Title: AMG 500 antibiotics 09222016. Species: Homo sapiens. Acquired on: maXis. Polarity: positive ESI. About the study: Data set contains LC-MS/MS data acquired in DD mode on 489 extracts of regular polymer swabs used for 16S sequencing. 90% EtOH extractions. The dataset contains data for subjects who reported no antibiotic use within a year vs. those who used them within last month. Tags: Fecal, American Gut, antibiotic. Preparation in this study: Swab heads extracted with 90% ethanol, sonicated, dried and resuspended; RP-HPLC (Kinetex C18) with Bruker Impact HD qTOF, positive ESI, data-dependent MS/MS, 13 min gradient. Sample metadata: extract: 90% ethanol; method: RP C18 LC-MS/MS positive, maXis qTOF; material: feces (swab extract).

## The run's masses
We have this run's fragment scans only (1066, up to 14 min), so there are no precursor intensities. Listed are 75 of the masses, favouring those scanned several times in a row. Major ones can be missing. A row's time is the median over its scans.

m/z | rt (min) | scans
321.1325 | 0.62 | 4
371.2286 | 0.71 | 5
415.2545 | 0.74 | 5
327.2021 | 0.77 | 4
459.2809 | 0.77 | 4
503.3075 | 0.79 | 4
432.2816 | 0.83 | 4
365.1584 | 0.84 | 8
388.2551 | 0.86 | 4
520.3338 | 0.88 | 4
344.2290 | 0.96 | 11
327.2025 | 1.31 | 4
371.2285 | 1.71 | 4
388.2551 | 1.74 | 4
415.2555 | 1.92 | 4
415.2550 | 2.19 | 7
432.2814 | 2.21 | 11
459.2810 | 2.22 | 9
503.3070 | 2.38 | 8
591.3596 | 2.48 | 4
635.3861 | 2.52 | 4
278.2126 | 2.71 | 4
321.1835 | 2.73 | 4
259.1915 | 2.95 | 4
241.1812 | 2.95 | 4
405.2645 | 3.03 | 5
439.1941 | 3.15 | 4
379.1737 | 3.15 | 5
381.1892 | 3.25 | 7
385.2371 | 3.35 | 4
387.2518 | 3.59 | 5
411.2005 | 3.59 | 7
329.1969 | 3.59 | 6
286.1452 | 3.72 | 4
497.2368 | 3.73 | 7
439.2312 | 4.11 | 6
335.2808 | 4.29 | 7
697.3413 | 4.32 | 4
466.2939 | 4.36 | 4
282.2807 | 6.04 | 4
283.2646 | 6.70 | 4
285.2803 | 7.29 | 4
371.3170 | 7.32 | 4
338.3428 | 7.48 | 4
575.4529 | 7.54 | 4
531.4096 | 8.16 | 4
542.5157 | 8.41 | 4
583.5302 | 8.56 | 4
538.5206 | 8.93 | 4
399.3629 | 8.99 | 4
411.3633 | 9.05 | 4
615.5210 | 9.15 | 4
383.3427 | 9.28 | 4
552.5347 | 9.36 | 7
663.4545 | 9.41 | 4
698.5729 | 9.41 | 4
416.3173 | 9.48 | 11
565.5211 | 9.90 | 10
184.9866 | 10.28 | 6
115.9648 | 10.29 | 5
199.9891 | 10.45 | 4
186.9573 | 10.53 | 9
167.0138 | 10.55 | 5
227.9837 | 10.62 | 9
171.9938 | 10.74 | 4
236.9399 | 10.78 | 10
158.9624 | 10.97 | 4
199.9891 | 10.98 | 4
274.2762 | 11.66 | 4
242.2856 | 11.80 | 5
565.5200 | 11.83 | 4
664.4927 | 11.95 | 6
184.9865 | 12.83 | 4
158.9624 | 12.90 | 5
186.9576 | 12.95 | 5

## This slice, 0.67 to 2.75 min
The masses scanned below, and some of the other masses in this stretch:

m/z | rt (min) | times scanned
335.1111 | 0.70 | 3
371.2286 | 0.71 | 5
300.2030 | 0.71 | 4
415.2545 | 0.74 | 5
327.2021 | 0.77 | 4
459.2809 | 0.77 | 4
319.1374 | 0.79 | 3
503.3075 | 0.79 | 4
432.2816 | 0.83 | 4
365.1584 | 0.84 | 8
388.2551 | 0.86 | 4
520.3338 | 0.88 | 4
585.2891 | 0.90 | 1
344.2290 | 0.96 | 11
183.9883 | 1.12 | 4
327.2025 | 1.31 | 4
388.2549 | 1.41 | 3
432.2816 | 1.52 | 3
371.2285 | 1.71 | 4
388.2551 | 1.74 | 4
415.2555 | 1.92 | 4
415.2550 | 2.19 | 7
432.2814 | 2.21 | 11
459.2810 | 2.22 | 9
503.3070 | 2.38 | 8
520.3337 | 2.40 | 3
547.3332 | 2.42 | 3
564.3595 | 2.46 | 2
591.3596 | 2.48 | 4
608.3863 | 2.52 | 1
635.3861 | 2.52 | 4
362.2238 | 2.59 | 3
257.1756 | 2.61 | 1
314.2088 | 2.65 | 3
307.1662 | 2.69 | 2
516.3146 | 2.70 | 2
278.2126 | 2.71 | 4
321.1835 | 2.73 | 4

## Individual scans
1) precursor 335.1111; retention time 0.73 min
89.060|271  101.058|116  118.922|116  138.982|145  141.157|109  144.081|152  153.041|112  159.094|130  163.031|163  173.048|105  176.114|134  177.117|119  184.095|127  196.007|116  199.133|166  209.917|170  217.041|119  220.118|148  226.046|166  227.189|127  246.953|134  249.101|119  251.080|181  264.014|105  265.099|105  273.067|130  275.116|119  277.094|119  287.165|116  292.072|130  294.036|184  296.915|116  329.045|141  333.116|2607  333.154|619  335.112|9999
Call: Small ions: 144.081 C10H10N+, 89.060 C4H9O2+.

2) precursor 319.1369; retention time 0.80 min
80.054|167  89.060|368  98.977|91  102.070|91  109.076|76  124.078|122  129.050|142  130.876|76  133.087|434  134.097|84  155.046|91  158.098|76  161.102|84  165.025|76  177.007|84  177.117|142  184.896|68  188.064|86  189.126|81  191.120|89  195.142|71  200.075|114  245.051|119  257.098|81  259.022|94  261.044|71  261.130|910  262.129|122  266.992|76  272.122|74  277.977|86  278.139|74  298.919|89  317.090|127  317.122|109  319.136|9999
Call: Tentative composition C12H24NaO8+.

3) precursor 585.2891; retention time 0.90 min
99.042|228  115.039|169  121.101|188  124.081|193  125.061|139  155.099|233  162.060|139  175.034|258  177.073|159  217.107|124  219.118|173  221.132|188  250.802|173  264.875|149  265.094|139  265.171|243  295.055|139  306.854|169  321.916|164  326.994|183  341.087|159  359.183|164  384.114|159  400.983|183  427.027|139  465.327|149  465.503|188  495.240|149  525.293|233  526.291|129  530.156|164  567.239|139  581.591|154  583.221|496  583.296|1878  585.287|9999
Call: Small ions: 125.061 C7H9O2+, 115.039 C5H7O3+.

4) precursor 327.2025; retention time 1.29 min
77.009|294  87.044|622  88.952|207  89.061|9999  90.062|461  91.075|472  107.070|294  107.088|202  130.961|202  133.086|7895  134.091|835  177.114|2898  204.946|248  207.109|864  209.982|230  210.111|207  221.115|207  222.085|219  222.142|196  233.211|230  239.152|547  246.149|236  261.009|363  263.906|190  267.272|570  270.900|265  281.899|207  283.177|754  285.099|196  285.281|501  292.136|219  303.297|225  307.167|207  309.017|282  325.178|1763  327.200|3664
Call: heptaethylene glycol, OCCOCCOCCOCCOCCOCCOCCO or a close isomer (C14H30O8, [M+H]+). Class: Organooxygen compounds.
Structure candidates for C14H30O8 [M+H]+, most likely first: 23% heptaethylene glycol, OCCOCCOCCOCCOCCOCCOCCO; 77% other
Peak formulas, by exact mass: 327.200 C14H31O8+ precursor; 283.177 C12H27O7+ loss of C2H4O; 239.152 C10H23O6+ loss of C4H8O2; 177.114 C8H17O4+ loss of C6H14O4; 133.086 C6H13O3+ loss of C8H18O5; 91.075 C4H11O2+; 89.061 C4H9O2+; 87.044 C4H7O2+

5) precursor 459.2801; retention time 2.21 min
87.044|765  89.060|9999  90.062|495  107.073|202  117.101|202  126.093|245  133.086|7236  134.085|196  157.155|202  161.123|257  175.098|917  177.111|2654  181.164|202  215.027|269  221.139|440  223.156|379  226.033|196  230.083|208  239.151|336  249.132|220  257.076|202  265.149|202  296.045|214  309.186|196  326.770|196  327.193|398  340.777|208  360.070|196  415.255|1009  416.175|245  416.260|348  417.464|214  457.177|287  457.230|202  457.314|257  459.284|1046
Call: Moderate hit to decaethylene glycol, OCCOCCOCCOCCOCCOCCOCCOCCOCCOCCO; C20H42O11 as [M+H]+. The formula is firmer than the structure. Class: Organooxygen compounds.
Peak formulas, by exact mass: 459.284 C20H43O11+ precursor; 415.255 C18H39O10+ loss of C2H4O; 239.151 C10H23O6+; 223.156 C10H23O5+; 221.139 C10H21O5+; 175.098 C8H15O4+; 133.086 C6H13O3+; 89.060 C4H9O2+; 87.044 C4H7O2+

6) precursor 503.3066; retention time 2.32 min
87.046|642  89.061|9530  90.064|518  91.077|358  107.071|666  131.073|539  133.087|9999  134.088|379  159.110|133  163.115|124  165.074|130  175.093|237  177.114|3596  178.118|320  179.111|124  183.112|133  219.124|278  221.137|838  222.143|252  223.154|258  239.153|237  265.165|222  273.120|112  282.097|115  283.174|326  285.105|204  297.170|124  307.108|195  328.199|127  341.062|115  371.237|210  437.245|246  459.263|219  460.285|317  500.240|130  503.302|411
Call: undecaethylene glycol, C22H46O12, [M+H]+, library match (level 2). SMILES OCCOCCOCCOCCOCCOCCOCCOCCOCCOCCOCCO Stereochemistry is not determined.
Peak formulas, by exact mass: 265.165 C12H25O6+ from *CCOCCOCCOCCOCCOCCO; 177.114 C8H17O4+ from *CCOCCOCCOCCO; 133.087 C6H13O3+ from *CCOCCOCCO; 107.071 C4H11O3+ from *OCCOCCO; 89.061 C4H9O2+ from *CCOCCO; 87.046 C4H7O2+

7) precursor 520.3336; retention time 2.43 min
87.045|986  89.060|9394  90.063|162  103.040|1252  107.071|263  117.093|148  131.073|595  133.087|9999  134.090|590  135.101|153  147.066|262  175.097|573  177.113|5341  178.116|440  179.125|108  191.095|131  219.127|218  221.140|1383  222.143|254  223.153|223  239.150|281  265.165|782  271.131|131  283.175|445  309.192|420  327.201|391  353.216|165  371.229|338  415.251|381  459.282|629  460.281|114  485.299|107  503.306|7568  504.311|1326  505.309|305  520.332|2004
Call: Appears at about the same time as scan 6, and together they fit one molecule, C22H46O12, as [M+H]+ there and [M+NH4]+ here. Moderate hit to undecaethylene glycol, OCCOCCOCCOCCOCCOCCOCCOCCOCCOCCOCCO; C22H46O12 as [M+NH4]+. The formula is firmer than the structure.
Peak formulas, by exact mass: 520.332 C22H50NO12+ precursor; 503.306 C22H47O12+ loss of NH3; 221.140 C10H21O5+; 177.113 C8H17O4+; 175.097 C8H15O4+; 133.087 C6H13O3+; 89.060 C4H9O2+; 87.045 C4H7O2+

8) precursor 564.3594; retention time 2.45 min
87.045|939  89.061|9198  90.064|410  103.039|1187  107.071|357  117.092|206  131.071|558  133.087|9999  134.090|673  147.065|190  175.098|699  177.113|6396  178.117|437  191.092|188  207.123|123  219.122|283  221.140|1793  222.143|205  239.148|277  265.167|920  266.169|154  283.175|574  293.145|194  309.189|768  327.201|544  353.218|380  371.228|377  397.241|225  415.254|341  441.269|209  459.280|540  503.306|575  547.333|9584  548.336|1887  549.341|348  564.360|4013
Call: [M+NH4]+ of C24H50O13. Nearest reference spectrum dodecaethylene glycol, C(COCCOCCOCCOCCOCCOCCOCCOCCOCCOCCO)OCCO; the fit is partial, so an isomer is as likely.
Peak formulas, by exact mass: 564.360 C24H54NO13+ precursor; 547.333 C24H51O13+ loss of NH3; 309.189 C21H25O2+; 265.167 C12H25O6+; 221.140 C10H21O5+; 177.113 C8H17O4+; 175.098 C8H15O4+; 133.087 C6H13O3+; 131.071 C6H11O3+; 117.092 C6H13O2+; 89.061 C4H9O2+; 87.045 C4H7O2+

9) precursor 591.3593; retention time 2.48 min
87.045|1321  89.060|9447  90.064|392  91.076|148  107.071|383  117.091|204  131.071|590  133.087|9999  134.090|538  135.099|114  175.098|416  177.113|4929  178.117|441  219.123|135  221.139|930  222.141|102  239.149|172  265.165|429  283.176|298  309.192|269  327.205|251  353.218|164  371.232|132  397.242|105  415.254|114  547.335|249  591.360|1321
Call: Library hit: HO-PEG13-OH; C26H54O14; [M+H]+; O(CCO)CCOCCOCCOCCOCCOCCOCCOCCOCCOCCOCCOCCO.
Peak formulas, by exact mass: 591.360 C26H55O14+ precursor; 265.165 C12H25O6+ from *CCOCCOCCOCCOCCOCCO; 221.139 C10H21O5+ from *CCOCCOCCOCCOCCO; 177.113 C8H17O4+ from *CCOCCOCCOCCO; 175.098 C8H15O4+; 133.087 C6H13O3+ from *CCOCCOCCO; 131.071 C6H11O3+; 117.091 C6H13O2+; 89.060 C4H9O2+ from *CCOCCO; 87.045 C4H7O2+

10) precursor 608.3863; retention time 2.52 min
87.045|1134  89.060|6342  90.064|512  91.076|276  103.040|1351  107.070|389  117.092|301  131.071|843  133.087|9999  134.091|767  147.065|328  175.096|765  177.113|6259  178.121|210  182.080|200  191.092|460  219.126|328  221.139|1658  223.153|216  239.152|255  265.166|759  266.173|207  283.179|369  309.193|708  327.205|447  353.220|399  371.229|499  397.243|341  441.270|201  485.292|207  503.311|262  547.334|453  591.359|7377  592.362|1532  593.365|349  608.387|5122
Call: Comes out with scan 9, and the two masses fit one molecule, C26H54O14, as [M+H]+ there and [M+NH4]+ here. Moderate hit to HO-PEG13-OH, OCCOCCOCCOCCOCCOCCOCCOCCOCCOCCOCCOCCOCCO; C26H54O14 as [M+NH4]+. The formula is firmer than the structure.
Peak formulas, by exact mass: 608.387 C26H58NO14+ precursor; 309.193 C14H29O7+; 265.166 C12H25O6+; 221.139 C10H21O5+; 177.113 C8H17O4+; 133.087 C6H13O3+; 117.092 C6H13O2+; 89.060 C4H9O2+; 87.045 C4H7O2+

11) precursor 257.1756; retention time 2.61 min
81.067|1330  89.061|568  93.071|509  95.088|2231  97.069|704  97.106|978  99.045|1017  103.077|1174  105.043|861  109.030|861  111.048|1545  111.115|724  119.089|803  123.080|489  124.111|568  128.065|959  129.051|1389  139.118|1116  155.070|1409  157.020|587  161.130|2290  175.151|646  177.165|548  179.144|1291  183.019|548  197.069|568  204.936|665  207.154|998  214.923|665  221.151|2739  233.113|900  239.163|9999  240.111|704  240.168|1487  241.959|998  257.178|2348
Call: Tentative composition C14H25O4+.

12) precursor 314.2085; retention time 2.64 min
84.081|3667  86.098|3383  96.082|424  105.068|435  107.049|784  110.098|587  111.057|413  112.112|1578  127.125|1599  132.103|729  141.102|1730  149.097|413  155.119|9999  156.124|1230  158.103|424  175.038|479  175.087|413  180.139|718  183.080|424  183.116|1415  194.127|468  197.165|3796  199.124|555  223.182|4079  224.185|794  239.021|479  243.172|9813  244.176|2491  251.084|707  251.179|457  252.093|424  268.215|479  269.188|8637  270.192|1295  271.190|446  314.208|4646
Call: C15H28N3O4+; most likely C15H27N3O4 as [M+H]+. No structure assigned. Class: Carboxylic acids and derivatives.
Peak formulas, by exact mass: 314.208 C15H28N3O4+ precursor; 269.188 C14H25N2O3+ loss of CH3NO; 243.172 C12H23N2O3+ loss of C3H5NO; 223.182 C13H23N2O+ loss of C2H5NO3; 199.124 C13H15N2+; 197.165 C11H21N2O+ loss of C4H7NO3; 180.139 C11H18NO+ loss of C4H10N2O3; 155.119 C8H15N2O+ loss of C7H13NO3; 149.097 C10H13O+ loss of C5H15N3O3; 141.102 C7H13N2O+ loss of C8H15NO3; 132.103 C6H14NO2+ loss of C9H14N2O2; 127.125 C7H15N2+ loss of C8H13NO4; 112.112 C7H14N+; 110.098 C7H12N+; 107.049 C7H7O+; 105.068 C3H9N2O2+; 96.082 C6H10N+; 86.098 C5H12N+; 84.081 C5H10N+

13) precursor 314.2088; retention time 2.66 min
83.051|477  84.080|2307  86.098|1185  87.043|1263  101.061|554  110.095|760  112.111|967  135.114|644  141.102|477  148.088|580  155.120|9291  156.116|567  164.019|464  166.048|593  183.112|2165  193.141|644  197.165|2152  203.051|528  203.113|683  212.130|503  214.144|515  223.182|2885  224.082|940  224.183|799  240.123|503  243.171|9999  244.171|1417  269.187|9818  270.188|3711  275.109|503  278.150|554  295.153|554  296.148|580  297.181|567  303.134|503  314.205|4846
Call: Neutral losses: CH3NO to 269.187. Small ions: 101.061 C5H9O2+, 86.098 C5H12N+, 84.080 C5H10N+. Often a marker: 84.080 (lysine or pipecolate immonium); isomers are possible.

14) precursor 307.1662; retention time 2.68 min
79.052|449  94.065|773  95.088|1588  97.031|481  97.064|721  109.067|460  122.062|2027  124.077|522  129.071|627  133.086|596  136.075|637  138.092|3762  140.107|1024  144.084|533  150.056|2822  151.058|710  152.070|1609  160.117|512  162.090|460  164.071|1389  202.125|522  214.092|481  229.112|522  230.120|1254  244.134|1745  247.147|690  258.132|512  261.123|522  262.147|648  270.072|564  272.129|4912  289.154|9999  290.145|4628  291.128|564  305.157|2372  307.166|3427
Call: C16H23N2O4+; most likely C16H22N2O4 as [M+H]+. No structure assigned.
Peak formulas, by exact mass: 307.166 C16H23N2O4+ precursor; 289.154 C16H21N2O3+ loss of H2O; 272.129 C16H18NO3+ loss of H2O + NH3; 262.147 C15H20NO3+ loss of CH3NO; 247.147 C14H19N2O2+ loss of C2H4O2; 244.134 C15H18NO2+ loss of CH5NO2; 230.120 C14H16NO2+ loss of C2H7NO2; 202.125 C13H16NO+ loss of C3H7NO3; 164.071 C9H10NO2+ loss of C7H13NO2; 150.056 C8H8NO2+ loss of C8H15NO2; 140.107 C8H14NO+ loss of C8H9NO3; 138.092 C8H12NO+ loss of C8H11NO3; 136.075 C8H10NO+ loss of C8H13NO3; 129.071 C10H9+ loss of C6H14N2O4; 124.077 C7H10NO+ loss of C9H13NO3; 122.062 C7H8NO+ loss of C9H15NO3; 109.067 C7H9O+ loss of C9H14N2O3; 97.064 C6H9O+; 94.065 C6H8N+

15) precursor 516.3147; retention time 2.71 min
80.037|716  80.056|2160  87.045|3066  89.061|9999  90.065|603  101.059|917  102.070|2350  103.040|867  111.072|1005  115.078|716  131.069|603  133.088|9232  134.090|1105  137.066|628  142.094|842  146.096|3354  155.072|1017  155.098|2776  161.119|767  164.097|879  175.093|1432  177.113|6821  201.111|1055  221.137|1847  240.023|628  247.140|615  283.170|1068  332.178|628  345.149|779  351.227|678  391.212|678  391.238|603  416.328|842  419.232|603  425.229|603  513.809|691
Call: Small ions: 133.088 C6H13O3+, 103.040 C4H7O3+, 89.061 C4H9O2+, 87.045 C4H7O2+. Often a marker: 133.088 (polyethylene glycol unit), 89.061 (polyethylene glycol unit); isomers are possible.

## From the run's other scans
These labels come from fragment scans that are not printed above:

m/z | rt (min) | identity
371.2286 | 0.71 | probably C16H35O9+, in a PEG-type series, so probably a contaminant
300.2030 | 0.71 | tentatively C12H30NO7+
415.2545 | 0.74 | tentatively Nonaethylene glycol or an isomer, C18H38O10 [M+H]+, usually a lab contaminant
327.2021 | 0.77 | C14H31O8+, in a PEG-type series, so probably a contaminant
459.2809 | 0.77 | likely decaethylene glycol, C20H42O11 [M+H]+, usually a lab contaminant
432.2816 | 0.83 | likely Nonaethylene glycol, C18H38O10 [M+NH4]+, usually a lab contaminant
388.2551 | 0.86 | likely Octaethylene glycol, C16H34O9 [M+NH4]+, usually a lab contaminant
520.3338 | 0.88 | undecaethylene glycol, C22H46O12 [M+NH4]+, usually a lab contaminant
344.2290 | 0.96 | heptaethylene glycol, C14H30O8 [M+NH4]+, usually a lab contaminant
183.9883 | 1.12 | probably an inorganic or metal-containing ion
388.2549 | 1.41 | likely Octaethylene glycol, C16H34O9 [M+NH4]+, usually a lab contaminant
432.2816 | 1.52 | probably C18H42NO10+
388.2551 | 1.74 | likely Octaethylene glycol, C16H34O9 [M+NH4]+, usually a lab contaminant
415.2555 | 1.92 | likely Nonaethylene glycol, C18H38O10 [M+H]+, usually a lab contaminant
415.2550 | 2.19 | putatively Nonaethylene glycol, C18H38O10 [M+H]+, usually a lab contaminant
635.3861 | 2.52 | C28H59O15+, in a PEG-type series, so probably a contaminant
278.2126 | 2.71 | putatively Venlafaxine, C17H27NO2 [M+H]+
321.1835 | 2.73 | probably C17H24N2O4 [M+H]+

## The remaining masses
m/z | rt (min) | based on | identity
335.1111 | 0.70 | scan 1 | unknown
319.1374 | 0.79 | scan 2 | tentatively C12H24NaO8+
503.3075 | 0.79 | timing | probably [M+H]+ of the molecule that gives 520.3338 (undecaethylene glycol), usually a lab contaminant
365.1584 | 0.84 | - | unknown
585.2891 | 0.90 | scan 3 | unknown
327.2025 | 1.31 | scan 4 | heptaethylene glycol or an isomer, C14H30O8 [M+H]+, usually a lab contaminant
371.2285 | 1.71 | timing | probably [M+H]+ of the molecule that gives 388.2551 (likely Octaethylene glycol), usually a lab contaminant
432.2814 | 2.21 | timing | probably [M+NH4]+ of the molecule that gives 415.2550 (putatively Nonaethylene glycol), usually a lab contaminant
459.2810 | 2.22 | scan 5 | tentatively decaethylene glycol or an isomer, C20H42O11 [M+H]+, usually a lab contaminant
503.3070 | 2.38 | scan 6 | putatively undecaethylene glycol, C22H46O12 [M+H]+, usually a lab contaminant
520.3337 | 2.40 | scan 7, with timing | probably [M+NH4]+ of the molecule that gives 503.3070 (putatively undecaethylene glycol), usually a lab contaminant
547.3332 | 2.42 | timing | probably [M+H]+ of the molecule that gives 564.3595 (tentatively dodecaethylene glycol or an isomer), usually a lab contaminant
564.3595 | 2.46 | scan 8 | tentatively dodecaethylene glycol or an isomer, C24H50O13 [M+NH4]+, usually a lab contaminant
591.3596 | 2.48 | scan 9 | putatively HO-PEG13-OH, C26H54O14 [M+H]+, usually a lab contaminant
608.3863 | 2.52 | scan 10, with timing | probably [M+NH4]+ of the molecule that gives 591.3596 (putatively HO-PEG13-OH), usually a lab contaminant
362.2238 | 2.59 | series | probably a PEG-type polymer or detergent, one of a series with steps of C2H4O
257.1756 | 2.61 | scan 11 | tentatively C14H25O4+
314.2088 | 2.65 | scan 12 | probably C15H27N3O4 [M+H]+
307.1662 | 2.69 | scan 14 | probably C16H22N2O4 [M+H]+
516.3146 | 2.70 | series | probably a PEG-type polymer or detergent, one of a series with steps of C2H4O

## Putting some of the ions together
- At 0.88 min, 2 masses probably come from one molecule, undecaethylene glycol (C22H46O12), usually a lab contaminant: 520.3338 [M+NH4]+ and 503.3075 [M+H]+.
- At 1.74 min, 2 masses probably come from one molecule, likely Octaethylene glycol (C16H34O9), usually a lab contaminant: 388.2551 [M+NH4]+ and 371.2285 [M+H]+.
- At 2.19 min, 2 masses probably come from one molecule, putatively Nonaethylene glycol (C18H38O10), usually a lab contaminant: 415.2550 [M+H]+ and 432.2814 [M+NH4]+.
- At 2.38 min, 2 masses probably come from one molecule, putatively undecaethylene glycol (C22H46O12), usually a lab contaminant: 503.3070 [M+H]+ and 520.3337 [M+NH4]+.
- At 2.46 min, 2 masses probably come from one molecule, tentatively dodecaethylene glycol or an isomer (C24H50O13), usually a lab contaminant: 564.3595 [M+NH4]+ and 547.3332 [M+H]+.
- At 2.48 min, 2 masses probably come from one molecule, putatively HO-PEG13-OH (C26H54O14), usually a lab contaminant: 591.3596 [M+H]+ and 608.3863 [M+NH4]+.